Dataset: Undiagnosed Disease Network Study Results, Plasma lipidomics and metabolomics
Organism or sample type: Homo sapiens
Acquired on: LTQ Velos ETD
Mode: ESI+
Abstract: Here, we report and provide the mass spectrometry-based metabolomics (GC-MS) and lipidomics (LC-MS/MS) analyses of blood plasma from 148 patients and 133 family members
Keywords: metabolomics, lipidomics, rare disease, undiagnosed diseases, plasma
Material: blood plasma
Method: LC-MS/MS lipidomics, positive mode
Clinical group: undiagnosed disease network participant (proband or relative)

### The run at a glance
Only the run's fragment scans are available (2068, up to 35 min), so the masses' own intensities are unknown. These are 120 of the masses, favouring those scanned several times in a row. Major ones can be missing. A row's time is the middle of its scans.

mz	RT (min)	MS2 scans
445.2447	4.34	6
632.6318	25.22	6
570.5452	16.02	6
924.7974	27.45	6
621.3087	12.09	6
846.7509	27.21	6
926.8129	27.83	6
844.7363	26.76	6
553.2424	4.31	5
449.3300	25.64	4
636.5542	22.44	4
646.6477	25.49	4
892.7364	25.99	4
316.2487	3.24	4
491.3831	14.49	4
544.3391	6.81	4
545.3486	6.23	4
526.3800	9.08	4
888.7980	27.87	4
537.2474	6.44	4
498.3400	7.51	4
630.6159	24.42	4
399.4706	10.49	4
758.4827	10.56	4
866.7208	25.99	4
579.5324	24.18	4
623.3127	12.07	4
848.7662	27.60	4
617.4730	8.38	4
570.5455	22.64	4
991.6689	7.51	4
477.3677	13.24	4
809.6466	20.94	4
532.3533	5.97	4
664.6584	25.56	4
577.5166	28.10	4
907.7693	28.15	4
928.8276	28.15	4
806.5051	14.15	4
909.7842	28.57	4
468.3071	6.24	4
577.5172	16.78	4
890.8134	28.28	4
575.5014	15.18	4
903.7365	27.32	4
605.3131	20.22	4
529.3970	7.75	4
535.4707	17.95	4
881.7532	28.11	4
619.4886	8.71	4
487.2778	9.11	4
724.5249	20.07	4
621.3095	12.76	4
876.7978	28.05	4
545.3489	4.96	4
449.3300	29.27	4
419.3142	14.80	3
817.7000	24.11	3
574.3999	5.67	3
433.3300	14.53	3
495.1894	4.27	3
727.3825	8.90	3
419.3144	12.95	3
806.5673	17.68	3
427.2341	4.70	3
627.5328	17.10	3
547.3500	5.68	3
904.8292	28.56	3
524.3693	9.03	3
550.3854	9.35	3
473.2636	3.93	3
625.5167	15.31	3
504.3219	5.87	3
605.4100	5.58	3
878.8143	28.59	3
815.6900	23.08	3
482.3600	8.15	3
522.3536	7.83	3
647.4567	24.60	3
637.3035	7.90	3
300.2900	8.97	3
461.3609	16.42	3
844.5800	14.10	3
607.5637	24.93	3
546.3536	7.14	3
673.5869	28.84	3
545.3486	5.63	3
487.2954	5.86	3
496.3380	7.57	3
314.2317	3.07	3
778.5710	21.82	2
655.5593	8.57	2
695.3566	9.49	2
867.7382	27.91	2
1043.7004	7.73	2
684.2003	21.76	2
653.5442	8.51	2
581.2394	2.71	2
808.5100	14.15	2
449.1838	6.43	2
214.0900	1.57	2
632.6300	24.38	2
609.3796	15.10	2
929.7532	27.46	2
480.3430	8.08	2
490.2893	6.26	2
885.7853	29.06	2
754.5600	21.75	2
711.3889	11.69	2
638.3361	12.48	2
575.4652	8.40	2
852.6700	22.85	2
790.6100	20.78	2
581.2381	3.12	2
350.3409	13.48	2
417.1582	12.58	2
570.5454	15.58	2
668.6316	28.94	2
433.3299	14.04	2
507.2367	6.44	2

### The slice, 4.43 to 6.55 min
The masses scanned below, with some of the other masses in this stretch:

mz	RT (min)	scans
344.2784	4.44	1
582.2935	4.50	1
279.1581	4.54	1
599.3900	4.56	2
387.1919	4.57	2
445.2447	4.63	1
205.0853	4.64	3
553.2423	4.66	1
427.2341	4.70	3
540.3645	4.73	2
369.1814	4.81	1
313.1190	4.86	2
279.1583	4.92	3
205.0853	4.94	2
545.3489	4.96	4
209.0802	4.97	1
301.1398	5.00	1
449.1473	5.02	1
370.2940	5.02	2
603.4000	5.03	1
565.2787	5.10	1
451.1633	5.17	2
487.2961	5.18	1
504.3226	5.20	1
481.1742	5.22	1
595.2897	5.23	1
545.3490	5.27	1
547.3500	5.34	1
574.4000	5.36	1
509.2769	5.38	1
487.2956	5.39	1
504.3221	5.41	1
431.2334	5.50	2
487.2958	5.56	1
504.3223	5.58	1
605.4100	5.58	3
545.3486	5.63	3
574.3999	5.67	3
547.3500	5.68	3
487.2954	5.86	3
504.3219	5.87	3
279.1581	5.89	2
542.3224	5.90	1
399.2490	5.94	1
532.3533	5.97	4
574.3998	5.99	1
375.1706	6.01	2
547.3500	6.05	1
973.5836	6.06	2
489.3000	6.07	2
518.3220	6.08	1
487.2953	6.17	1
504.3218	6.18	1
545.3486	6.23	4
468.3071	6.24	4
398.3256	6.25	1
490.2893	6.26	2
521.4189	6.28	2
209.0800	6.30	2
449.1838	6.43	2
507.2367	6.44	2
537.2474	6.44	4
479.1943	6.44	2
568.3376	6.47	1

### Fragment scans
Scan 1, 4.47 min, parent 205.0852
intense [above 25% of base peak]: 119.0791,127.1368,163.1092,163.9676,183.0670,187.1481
Ion formula probably C12H13O3+. A better scan would help confirm this.

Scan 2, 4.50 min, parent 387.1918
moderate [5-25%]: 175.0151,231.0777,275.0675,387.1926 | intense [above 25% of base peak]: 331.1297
Ion formula probably C21H32KO4+. This ion alone may not settle the call.
Fragment ions: 387.1926 = C21H32KO4+ precursor | 331.1297 = C17H24KO4+ | 275.0675 = C13H16KO4+ | 231.0777 = C12H16KO2+ | 175.0151 = C8H8KO2+

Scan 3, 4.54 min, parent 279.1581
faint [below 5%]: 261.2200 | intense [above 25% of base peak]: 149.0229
Tentatively Dibutyl phthalate, CCCCOC(=O)c1ccccc1C(=O)OCCCC or a related isomer (C16H22O4, [M+H]+). Class: Benzene and substituted derivatives.
Fragment ions: 149.0229 = C8H5O3+

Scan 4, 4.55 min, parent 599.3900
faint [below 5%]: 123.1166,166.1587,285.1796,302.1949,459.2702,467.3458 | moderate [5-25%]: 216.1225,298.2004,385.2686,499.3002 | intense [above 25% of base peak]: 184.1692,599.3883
Low-mass fragments fit 166.1587 C11H20N+, 123.1166 C9H15+. Candidate ion formulas, none certain: C31H55N2O9+, score 0.09. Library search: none.

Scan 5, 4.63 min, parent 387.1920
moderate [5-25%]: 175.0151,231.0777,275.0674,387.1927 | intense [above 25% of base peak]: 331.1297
Mass differences fit C4H8 to 331.1297. Candidate ion formulas, none certain: C19H32O6P+, score 0.52. If C19H32O6P+: peaks explained: 331.1297 C15H24O6P+, 275.0674 C11H16O6P+, 231.0777 C10H16O4P+, 175.0151 C6H8O4P+. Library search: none.

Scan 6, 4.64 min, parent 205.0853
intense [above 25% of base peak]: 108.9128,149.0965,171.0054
Ion formula probably C12H13O3+.

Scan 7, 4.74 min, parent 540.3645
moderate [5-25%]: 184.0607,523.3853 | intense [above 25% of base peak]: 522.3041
Composition C26H55NO8P+; not identified further. A better scan would help confirm this. Much of the strong signal is not assigned to this ion.

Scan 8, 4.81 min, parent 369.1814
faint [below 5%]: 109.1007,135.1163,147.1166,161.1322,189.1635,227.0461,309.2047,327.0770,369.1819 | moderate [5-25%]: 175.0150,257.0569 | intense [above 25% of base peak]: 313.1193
Mass differences fit C4H8 to 313.1193. Candidate ion formulas, none certain: C19H30O5P+, score 0.41. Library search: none.

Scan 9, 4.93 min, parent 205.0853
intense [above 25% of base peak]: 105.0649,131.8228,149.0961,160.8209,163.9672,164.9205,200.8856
Ion formula probably C12H13O3+. A better scan would help confirm this.

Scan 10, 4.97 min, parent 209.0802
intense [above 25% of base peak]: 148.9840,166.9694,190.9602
Ion formula probably C11H13O4+. A better scan would help confirm this. Much of the strong signal is not assigned to this ion.

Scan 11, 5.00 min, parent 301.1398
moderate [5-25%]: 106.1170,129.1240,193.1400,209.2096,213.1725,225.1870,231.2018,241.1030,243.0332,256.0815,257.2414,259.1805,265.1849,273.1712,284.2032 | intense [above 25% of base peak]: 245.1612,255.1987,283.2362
Composition C16H22NaO4+; not identified further. This ion alone may not settle the call.

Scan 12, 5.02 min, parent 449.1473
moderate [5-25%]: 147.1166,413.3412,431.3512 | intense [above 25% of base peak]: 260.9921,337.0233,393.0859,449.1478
Mass differences fit C4H8 to 393.0859. Low-mass fragments fit 147.1166 C11H15+. Candidate ion formulas, none certain: C20H25N4O6S+, score 0.38; C19H31O8P2+, score 0.34; C24H27NaO5P+, score 0.17. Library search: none.

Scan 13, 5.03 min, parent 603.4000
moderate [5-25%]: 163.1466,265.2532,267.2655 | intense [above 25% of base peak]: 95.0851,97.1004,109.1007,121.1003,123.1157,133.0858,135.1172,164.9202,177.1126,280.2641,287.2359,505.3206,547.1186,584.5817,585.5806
Low-mass fragments fit 133.0858 C6H13O3+, 121.1003 C9H13+, 109.1007 C8H13+, 97.1004 C7H13+, 95.0851 C7H11+. No confident formula. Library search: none.

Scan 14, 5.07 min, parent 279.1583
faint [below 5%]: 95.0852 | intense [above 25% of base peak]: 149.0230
Likely formula C16H22O4 ([M+H]+, ion C16H23O4+). Class: Benzene and substituted derivatives.
Fragment ions: 149.0230 = C8H5O3+

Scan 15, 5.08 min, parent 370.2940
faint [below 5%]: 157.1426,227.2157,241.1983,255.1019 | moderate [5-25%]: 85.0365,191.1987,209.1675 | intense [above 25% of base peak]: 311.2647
Ion formula probably C21H40NO4+. A better scan would help confirm this. Much of the strong signal is not assigned to this ion.

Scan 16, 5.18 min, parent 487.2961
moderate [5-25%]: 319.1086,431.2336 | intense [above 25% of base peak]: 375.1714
[M+H]+ of C29H43O4P; best candidate, uncertain: CC(C)(C)c1cc2c(c(C(C)(C)C)c1)OP(=O)(O)Oc1c(cc(C(C)(C)C)cc1C(C)(C)C)C2. Class: Organic phosphoric acids and derivatives.
Structure candidates for C29H43O4P [M+H]+, most likely first: CC(C)(C)c1cc2c(c(C(C)(C)C)c1)OP(=O)(O)Oc1c(cc(C(C)(C)C)cc1C(C)(C)C)C2 0.54 | CC(C)(C)c1ccc2c(C(C)(C)C)c1Cc1c(C(C)(C)C)ccc(c1C(C)(C)C)OP(=O)(O)O2 0.04 | COP1(=O)Oc2c(cc(C(C)(C)C)cc2C(C)(C)C)-c2cc(C(C)(C)C)cc(C(C)(C)C)c2O1 0.04 | CC(C)(C)c1cc2c(c(C(C)(C)C)c1)Cc1c(cc(C(C)(C)C)cc1C(C)(C)C)OP(=O)(O)O2 0.04 | other 0.34
Fragment ions: 431.2336 = C25H36O4P+ | 375.1714 = C21H28O4P+ | 319.1086 = C17H20O4P+

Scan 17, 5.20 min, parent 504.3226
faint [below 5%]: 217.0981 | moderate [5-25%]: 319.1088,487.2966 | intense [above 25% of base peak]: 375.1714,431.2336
Comes out with scan 16, and the two masses fit one molecule, C29H43O4P, as [M+H]+ there and [M+NH4]+ here. So this ion is probably C29H47NO4P+.
Structure candidates for C29H43O4P [M+NH4]+, most likely first: CC(C)(C)c1cc2c(c(C(C)(C)C)c1)OP(=O)(O)Oc1c(cc(C(C)(C)C)cc1C(C)(C)C)C2 0.47 | other 0.53
Fragment ions: 487.2966 = C29H44O4P+ | 431.2336 = C25H36O4P+ | 375.1714 = C21H28O4P+ | 319.1088 = C17H20O4P+

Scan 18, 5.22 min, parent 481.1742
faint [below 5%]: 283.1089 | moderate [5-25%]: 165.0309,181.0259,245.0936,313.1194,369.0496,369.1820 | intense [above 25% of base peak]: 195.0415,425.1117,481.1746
Mass differences fit C4H8 to 425.1117. Candidate ion formulas, none certain: C20H35O9P2+, score 0.17. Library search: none.

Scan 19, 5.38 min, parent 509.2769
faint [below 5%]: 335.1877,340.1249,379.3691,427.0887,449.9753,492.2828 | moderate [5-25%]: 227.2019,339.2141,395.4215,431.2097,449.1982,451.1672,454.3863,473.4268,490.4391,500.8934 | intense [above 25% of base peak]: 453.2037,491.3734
Composition C29H43NaO4P+; not identified further. This ion alone may not settle the call.

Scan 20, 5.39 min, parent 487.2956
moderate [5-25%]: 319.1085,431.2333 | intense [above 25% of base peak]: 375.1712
[M+H]+ of C29H43O4P; best candidate, uncertain: CC(C)(C)c1cc2c(c(C(C)(C)C)c1)OP(=O)(O)Oc1c(cc(C(C)(C)C)cc1C(C)(C)C)C2. Class: Organic phosphoric acids and derivatives.
Structure candidates for C29H43O4P [M+H]+, most likely first: CC(C)(C)c1cc2c(c(C(C)(C)C)c1)OP(=O)(O)Oc1c(cc(C(C)(C)C)cc1C(C)(C)C)C2 0.54 | CC(C)(C)c1ccc2c(C(C)(C)C)c1Cc1c(C(C)(C)C)ccc(c1C(C)(C)C)OP(=O)(O)O2 0.04 | COP1(=O)Oc2c(cc(C(C)(C)C)cc2C(C)(C)C)-c2cc(C(C)(C)C)cc(C(C)(C)C)c2O1 0.04 | CC(C)(C)c1cc2c(c(C(C)(C)C)c1)Cc1c(cc(C(C)(C)C)cc1C(C)(C)C)OP(=O)(O)O2 0.04 | other 0.34
Fragment ions: 431.2333 = C25H36O4P+ | 375.1712 = C21H28O4P+ | 319.1085 = C17H20O4P+

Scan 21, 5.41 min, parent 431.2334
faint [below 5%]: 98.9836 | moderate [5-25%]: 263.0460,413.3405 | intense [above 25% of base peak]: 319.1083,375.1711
Mass differences fit C4H8 to 375.1711. Candidate ion formulas, none certain: C25H36O4P+, score 0.30. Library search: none.

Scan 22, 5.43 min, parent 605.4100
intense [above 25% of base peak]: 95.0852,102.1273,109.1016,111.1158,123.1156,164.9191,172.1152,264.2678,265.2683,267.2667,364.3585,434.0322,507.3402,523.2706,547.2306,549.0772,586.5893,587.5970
Low-mass fragments fit 109.1016 C8H13+, 102.1273 C6H16N+, 95.0852 C7H11+. No confident formula. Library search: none.

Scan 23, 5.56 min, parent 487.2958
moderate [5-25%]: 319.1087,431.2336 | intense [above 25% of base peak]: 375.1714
[M+H]+ of C29H43O4P; best candidate, uncertain: CC(C)(C)c1cc2c(c(C(C)(C)C)c1)OP(=O)(O)Oc1c(cc(C(C)(C)C)cc1C(C)(C)C)C2. Class: Organic phosphoric acids and derivatives.
Structure candidates for C29H43O4P [M+H]+, most likely first: CC(C)(C)c1cc2c(c(C(C)(C)C)c1)OP(=O)(O)Oc1c(cc(C(C)(C)C)cc1C(C)(C)C)C2 0.54 | CC(C)(C)c1ccc2c(C(C)(C)C)c1Cc1c(C(C)(C)C)ccc(c1C(C)(C)C)OP(=O)(O)O2 0.04 | COP1(=O)Oc2c(cc(C(C)(C)C)cc2C(C)(C)C)-c2cc(C(C)(C)C)cc(C(C)(C)C)c2O1 0.04 | CC(C)(C)c1cc2c(c(C(C)(C)C)c1)Cc1c(cc(C(C)(C)C)cc1C(C)(C)C)OP(=O)(O)O2 0.04 | other 0.34
Fragment ions: 431.2336 = C25H36O4P+ | 375.1714 = C21H28O4P+ | 319.1087 = C17H20O4P+

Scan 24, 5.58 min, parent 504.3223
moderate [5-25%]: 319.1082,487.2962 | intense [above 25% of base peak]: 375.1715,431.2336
Comes out with scan 23, and the two masses fit one molecule, C29H43O4P, as [M+H]+ there and [M+NH4]+ here. So this ion is probably C29H47NO4P+.
Structure candidates for C29H43O4P [M+NH4]+, most likely first: CC(C)(C)c1cc2c(c(C(C)(C)C)c1)OP(=O)(O)Oc1c(cc(C(C)(C)C)cc1C(C)(C)C)C2 0.47 | other 0.53
Fragment ions: 487.2962 = C29H44O4P+ | 431.2336 = C25H36O4P+ | 375.1715 = C21H28O4P+ | 319.1082 = C17H20O4P+

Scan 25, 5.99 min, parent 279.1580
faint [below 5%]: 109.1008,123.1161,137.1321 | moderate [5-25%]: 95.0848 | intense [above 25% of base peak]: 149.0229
Tentatively Dibutyl phthalate, CCCCOC(=O)c1ccccc1C(=O)OCCCC or a related isomer (C16H22O4, [M+H]+). Class: Benzene and substituted derivatives.
Fragment ions: 149.0229 = C8H5O3+ | 109.1008 = C8H13+ | 95.0848 = C7H11+

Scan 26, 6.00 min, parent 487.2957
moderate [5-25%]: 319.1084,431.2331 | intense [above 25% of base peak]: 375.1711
[M+H]+ of C29H43O4P; best candidate, uncertain: CC(C)(C)c1cc2c(c(C(C)(C)C)c1)OP(=O)(O)Oc1c(cc(C(C)(C)C)cc1C(C)(C)C)C2. Class: Organic phosphoric acids and derivatives.
Structure candidates for C29H43O4P [M+H]+, most likely first: CC(C)(C)c1cc2c(c(C(C)(C)C)c1)OP(=O)(O)Oc1c(cc(C(C)(C)C)cc1C(C)(C)C)C2 0.54 | CC(C)(C)c1ccc2c(C(C)(C)C)c1Cc1c(C(C)(C)C)ccc(c1C(C)(C)C)OP(=O)(O)O2 0.04 | COP1(=O)Oc2c(cc(C(C)(C)C)cc2C(C)(C)C)-c2cc(C(C)(C)C)cc(C(C)(C)C)c2O1 0.04 | CC(C)(C)c1cc2c(c(C(C)(C)C)c1)Cc1c(cc(C(C)(C)C)cc1C(C)(C)C)OP(=O)(O)O2 0.04 | other 0.34
Fragment ions: 431.2331 = C25H36O4P+ | 375.1711 = C21H28O4P+ | 319.1084 = C17H20O4P+

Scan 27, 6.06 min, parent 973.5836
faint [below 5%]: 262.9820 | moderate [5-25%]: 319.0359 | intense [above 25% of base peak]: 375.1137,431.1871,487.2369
Ion formula probably C58H87O8P2+. A better scan would help confirm this.
Fragment ions: 375.1137 = C23H20O3P+

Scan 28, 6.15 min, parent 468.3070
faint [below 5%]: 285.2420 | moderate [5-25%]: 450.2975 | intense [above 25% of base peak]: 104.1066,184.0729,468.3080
[M+H]+ of LPC 14:0, C22H46NO7P (rule-based lipid annotation). The spectrum gives chain length, not branching or attachment site.
Fragment ions: 468.3080 = C22H47NO7P+ precursor | 450.2975 = C22H45NO6P+ | 285.2420 = C17H33O3+ | 184.0729 = C5H15NO4P+ | 104.1066 = C5H14NO+

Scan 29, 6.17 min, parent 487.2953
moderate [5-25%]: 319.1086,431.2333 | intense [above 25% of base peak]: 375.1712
[M+H]+ of C29H43O4P; best candidate, uncertain: CC(C)(C)c1cc2c(c(C(C)(C)C)c1)OP(=O)(O)Oc1c(cc(C(C)(C)C)cc1C(C)(C)C)C2. Class: Organic phosphoric acids and derivatives.
Structure candidates for C29H43O4P [M+H]+, most likely first: CC(C)(C)c1cc2c(c(C(C)(C)C)c1)OP(=O)(O)Oc1c(cc(C(C)(C)C)cc1C(C)(C)C)C2 0.53 | CC(C)(C)c1ccc2c(C(C)(C)C)c1Cc1c(C(C)(C)C)ccc(c1C(C)(C)C)OP(=O)(O)O2 0.04 | COP1(=O)Oc2c(cc(C(C)(C)C)cc2C(C)(C)C)-c2cc(C(C)(C)C)cc(C(C)(C)C)c2O1 0.04 | CC(C)(C)c1cc2c(c(C(C)(C)C)c1)Cc1c(cc(C(C)(C)C)cc1C(C)(C)C)OP(=O)(O)O2 0.04 | other 0.35
Fragment ions: 431.2333 = C25H36O4P+ | 375.1712 = C21H28O4P+ | 319.1086 = C17H20O4P+

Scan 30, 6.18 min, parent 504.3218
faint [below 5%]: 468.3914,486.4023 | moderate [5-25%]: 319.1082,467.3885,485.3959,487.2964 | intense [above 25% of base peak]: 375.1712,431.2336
Comes out with scan 29, and the two masses fit one molecule, C29H43O4P, as [M+H]+ there and [M+NH4]+ here. That would make the ion C29H47NO4P+.
Structure candidates for C29H43O4P [M+NH4]+, most likely first: CC(C)(C)c1cc2c(c(C(C)(C)C)c1)OP(=O)(O)Oc1c(cc(C(C)(C)C)cc1C(C)(C)C)C2 0.47 | other 0.53
Fragment ions: 487.2964 = C29H44O4P+ | 431.2336 = C25H36O4P+ | 375.1712 = C21H28O4P+ | 319.1082 = C17H20O4P+

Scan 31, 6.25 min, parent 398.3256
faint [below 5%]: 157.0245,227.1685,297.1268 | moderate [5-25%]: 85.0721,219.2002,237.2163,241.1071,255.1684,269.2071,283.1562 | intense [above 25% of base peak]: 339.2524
Ion formula probably C23H44NO4+. A better scan would help confirm this.
Fragment ions: 339.2524 = C20H35O4+

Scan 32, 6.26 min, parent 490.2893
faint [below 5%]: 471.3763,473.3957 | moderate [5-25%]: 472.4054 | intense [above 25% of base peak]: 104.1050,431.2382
Comes out with scan 28, and the two masses fit one molecule, C22H46NO7P, as [M+H]+ there and [M+Na]+ here. A weak lead: LPC 14:0, C22H46NO7P, [M+Na]+.

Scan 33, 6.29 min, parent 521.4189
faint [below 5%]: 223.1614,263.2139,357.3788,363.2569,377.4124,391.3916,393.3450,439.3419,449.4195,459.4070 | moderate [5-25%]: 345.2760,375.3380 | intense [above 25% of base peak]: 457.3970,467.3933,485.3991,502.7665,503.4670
Ion formula probably C32H57O5+. A better scan would help confirm this. Much of the strong signal is not assigned to this ion.

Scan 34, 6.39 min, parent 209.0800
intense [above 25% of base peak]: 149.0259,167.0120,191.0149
Ion formula probably C11H13O4+. Much of the strong signal is not assigned to this ion.

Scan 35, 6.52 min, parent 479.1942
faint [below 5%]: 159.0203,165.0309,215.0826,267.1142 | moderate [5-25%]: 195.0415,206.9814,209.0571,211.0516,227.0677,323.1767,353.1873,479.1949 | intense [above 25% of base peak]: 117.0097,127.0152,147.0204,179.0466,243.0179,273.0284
Likely formula C21H36O8P2 ([M+H]+, ion C21H37O8P2+).
Structure candidates for C21H36O8P2 [M+H]+, most likely first: COP(=O)(OC)OCC1(CO)COP(Oc2ccc(C(C)(C)C)cc2C(C)(C)C)OC1 (in silico) 0.13 | other 0.87
Fragment ions: 479.1949 = C21H37O8P2+ precursor | 353.1873 = C19H30O4P+ | 323.1767 = C18H28O3P+ | 273.0284 = C7H15O7P2+ | 243.0179 = C6H13O6P2+ | 211.0516 = C10H12O3P+ | 209.0571 = C7H14O5P+ | 206.9814 = C2H9O7P2+ | 195.0415 = C6H12O5P+ | 179.0466 = C6H12O4P+ | 165.0309 = C5H10O4P+ | 159.0203 = C6H8O3P+ | 147.0204 = C5H8O3P+ | 127.0152 = C2H8O4P+

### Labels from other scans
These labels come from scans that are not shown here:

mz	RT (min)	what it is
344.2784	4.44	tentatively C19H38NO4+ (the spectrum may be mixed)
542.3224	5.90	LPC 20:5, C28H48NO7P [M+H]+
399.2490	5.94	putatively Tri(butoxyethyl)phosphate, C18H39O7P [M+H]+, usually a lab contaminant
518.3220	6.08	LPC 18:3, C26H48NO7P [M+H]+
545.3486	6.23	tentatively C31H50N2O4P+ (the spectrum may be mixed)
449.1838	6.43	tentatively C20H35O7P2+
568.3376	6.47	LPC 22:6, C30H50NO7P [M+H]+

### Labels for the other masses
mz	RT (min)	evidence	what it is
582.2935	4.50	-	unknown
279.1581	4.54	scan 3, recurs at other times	tentatively Dibutyl phthalate or an isomer, C16H22O4 [M+H]+, usually a lab contaminant (perhaps background, or a peak's tail)
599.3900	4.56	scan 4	unknown
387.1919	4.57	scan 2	tentatively C21H32KO4+
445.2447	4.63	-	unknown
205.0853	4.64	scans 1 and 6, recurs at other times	tentatively C12H13O3+ (perhaps background, or a peak's tail)
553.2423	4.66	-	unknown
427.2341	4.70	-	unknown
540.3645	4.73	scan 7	probably C26H55NO8P+ (the spectrum may be mixed)
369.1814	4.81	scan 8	unknown
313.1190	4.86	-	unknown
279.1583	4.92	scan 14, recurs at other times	probably C16H22O4 [M+H]+ (perhaps background, or a peak's tail)
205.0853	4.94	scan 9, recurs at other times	tentatively C12H13O3+ (perhaps background, or a peak's tail)
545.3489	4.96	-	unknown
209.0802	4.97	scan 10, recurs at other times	tentatively C11H13O4+ (the spectrum may be mixed) (perhaps background, or a peak's tail)
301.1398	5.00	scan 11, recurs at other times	probably C16H22NaO4+ (perhaps background, or a peak's tail)
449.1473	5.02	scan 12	unknown
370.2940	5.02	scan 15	tentatively C21H40NO4+ (the spectrum may be mixed)
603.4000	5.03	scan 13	unknown
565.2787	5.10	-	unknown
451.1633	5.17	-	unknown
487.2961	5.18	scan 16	tentatively CC(C)(C)c1cc2c(c(C(C)(C)C)c1)OP(=O)(O)Oc1c(cc(C(C)(C)C)cc1C(C)(C)C)C2, C29H43O4P [M+H]+, usually a lab contaminant
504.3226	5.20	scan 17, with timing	probably [M+NH4]+ of the molecule that gives 487.2961 (C29H43O4P), usually a lab contaminant
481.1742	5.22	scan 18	unknown
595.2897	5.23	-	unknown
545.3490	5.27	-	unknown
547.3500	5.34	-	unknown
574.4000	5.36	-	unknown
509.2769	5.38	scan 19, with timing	probably [M+Na]+ of the molecule that gives 487.2956 (C29H43O4P), usually a lab contaminant
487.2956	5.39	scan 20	tentatively CC(C)(C)c1cc2c(c(C(C)(C)C)c1)OP(=O)(O)Oc1c(cc(C(C)(C)C)cc1C(C)(C)C)C2, C29H43O4P [M+H]+, usually a lab contaminant
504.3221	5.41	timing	probably [M+NH4]+ of the molecule that gives 487.2956 (C29H43O4P), usually a lab contaminant
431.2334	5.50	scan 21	unknown
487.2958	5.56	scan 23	tentatively CC(C)(C)c1cc2c(c(C(C)(C)C)c1)OP(=O)(O)Oc1c(cc(C(C)(C)C)cc1C(C)(C)C)C2, C29H43O4P [M+H]+, usually a lab contaminant
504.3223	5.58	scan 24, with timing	probably [M+NH4]+ of the molecule that gives 487.2958 (C29H43O4P), usually a lab contaminant
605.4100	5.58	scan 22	unknown
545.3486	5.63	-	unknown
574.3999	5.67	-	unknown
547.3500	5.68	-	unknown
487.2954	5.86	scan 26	tentatively CC(C)(C)c1cc2c(c(C(C)(C)C)c1)OP(=O)(O)Oc1c(cc(C(C)(C)C)cc1C(C)(C)C)C2, C29H43O4P [M+H]+, usually a lab contaminant
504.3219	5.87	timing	probably [M+NH4]+ of the molecule that gives 487.2954 (C29H43O4P), usually a lab contaminant
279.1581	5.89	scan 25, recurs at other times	tentatively Dibutyl phthalate or an isomer, C16H22O4 [M+H]+, usually a lab contaminant (perhaps background, or a peak's tail)
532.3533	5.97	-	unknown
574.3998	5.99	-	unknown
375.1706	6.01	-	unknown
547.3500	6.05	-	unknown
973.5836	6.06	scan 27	tentatively C58H87O8P2+
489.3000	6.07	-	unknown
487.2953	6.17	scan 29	tentatively CC(C)(C)c1cc2c(c(C(C)(C)C)c1)OP(=O)(O)Oc1c(cc(C(C)(C)C)cc1C(C)(C)C)C2, C29H43O4P [M+H]+, usually a lab contaminant
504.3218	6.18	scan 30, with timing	probably [M+NH4]+ of the molecule that gives 487.2953 (C29H43O4P), usually a lab contaminant
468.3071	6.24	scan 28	LPC 14:0, C22H46NO7P [M+H]+
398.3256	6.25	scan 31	tentatively C23H44NO4+
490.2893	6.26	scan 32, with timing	probably [M+Na]+ of the molecule that gives 468.3071 (LPC 14:0)
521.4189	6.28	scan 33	tentatively C32H57O5+ (the spectrum may be mixed)
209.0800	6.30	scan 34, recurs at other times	tentatively C11H13O4+ (the spectrum may be mixed) (perhaps background, or a peak's tail)
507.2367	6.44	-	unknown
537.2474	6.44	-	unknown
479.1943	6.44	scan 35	probably C21H36O8P2 [M+H]+

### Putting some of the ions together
- At 5.18 min, 2 masses probably come from one molecule, tentatively CC(C)(C)c1cc2c(c(C(C)(C)C)c1)OP(=O)(O)Oc1c(cc(C(C)(C)C)cc1C(C)(C)C)C2 (C29H43O4P), usually a lab contaminant: 487.2961 [M+H]+ and 504.3226 [M+NH4]+.
- At 5.39 min, 3 masses probably come from one molecule, tentatively CC(C)(C)c1cc2c(c(C(C)(C)C)c1)OP(=O)(O)Oc1c(cc(C(C)(C)C)cc1C(C)(C)C)C2 (C29H43O4P), usually a lab contaminant: 487.2956 [M+H]+, 509.2769 [M+Na]+ and 504.3221 [M+NH4]+.
- At 5.56 min, 2 masses probably come from one molecule, tentatively CC(C)(C)c1cc2c(c(C(C)(C)C)c1)OP(=O)(O)Oc1c(cc(C(C)(C)C)cc1C(C)(C)C)C2 (C29H43O4P), usually a lab contaminant: 487.2958 [M+H]+ and 504.3223 [M+NH4]+.
- At 5.86 min, 2 masses probably come from one molecule, tentatively CC(C)(C)c1cc2c(c(C(C)(C)C)c1)OP(=O)(O)Oc1c(cc(C(C)(C)C)cc1C(C)(C)C)C2 (C29H43O4P), usually a lab contaminant: 487.2954 [M+H]+ and 504.3219 [M+NH4]+.
- At 6.17 min, 2 masses probably come from one molecule, tentatively CC(C)(C)c1cc2c(c(C(C)(C)C)c1)OP(=O)(O)Oc1c(cc(C(C)(C)C)cc1C(C)(C)C)C2 (C29H43O4P), usually a lab contaminant: 487.2953 [M+H]+ and 504.3218 [M+NH4]+.
- At 6.24 min, 2 masses probably come from one molecule, LPC 14:0 (C22H46NO7P): 468.3071 [M+H]+ and 490.2893 [M+Na]+.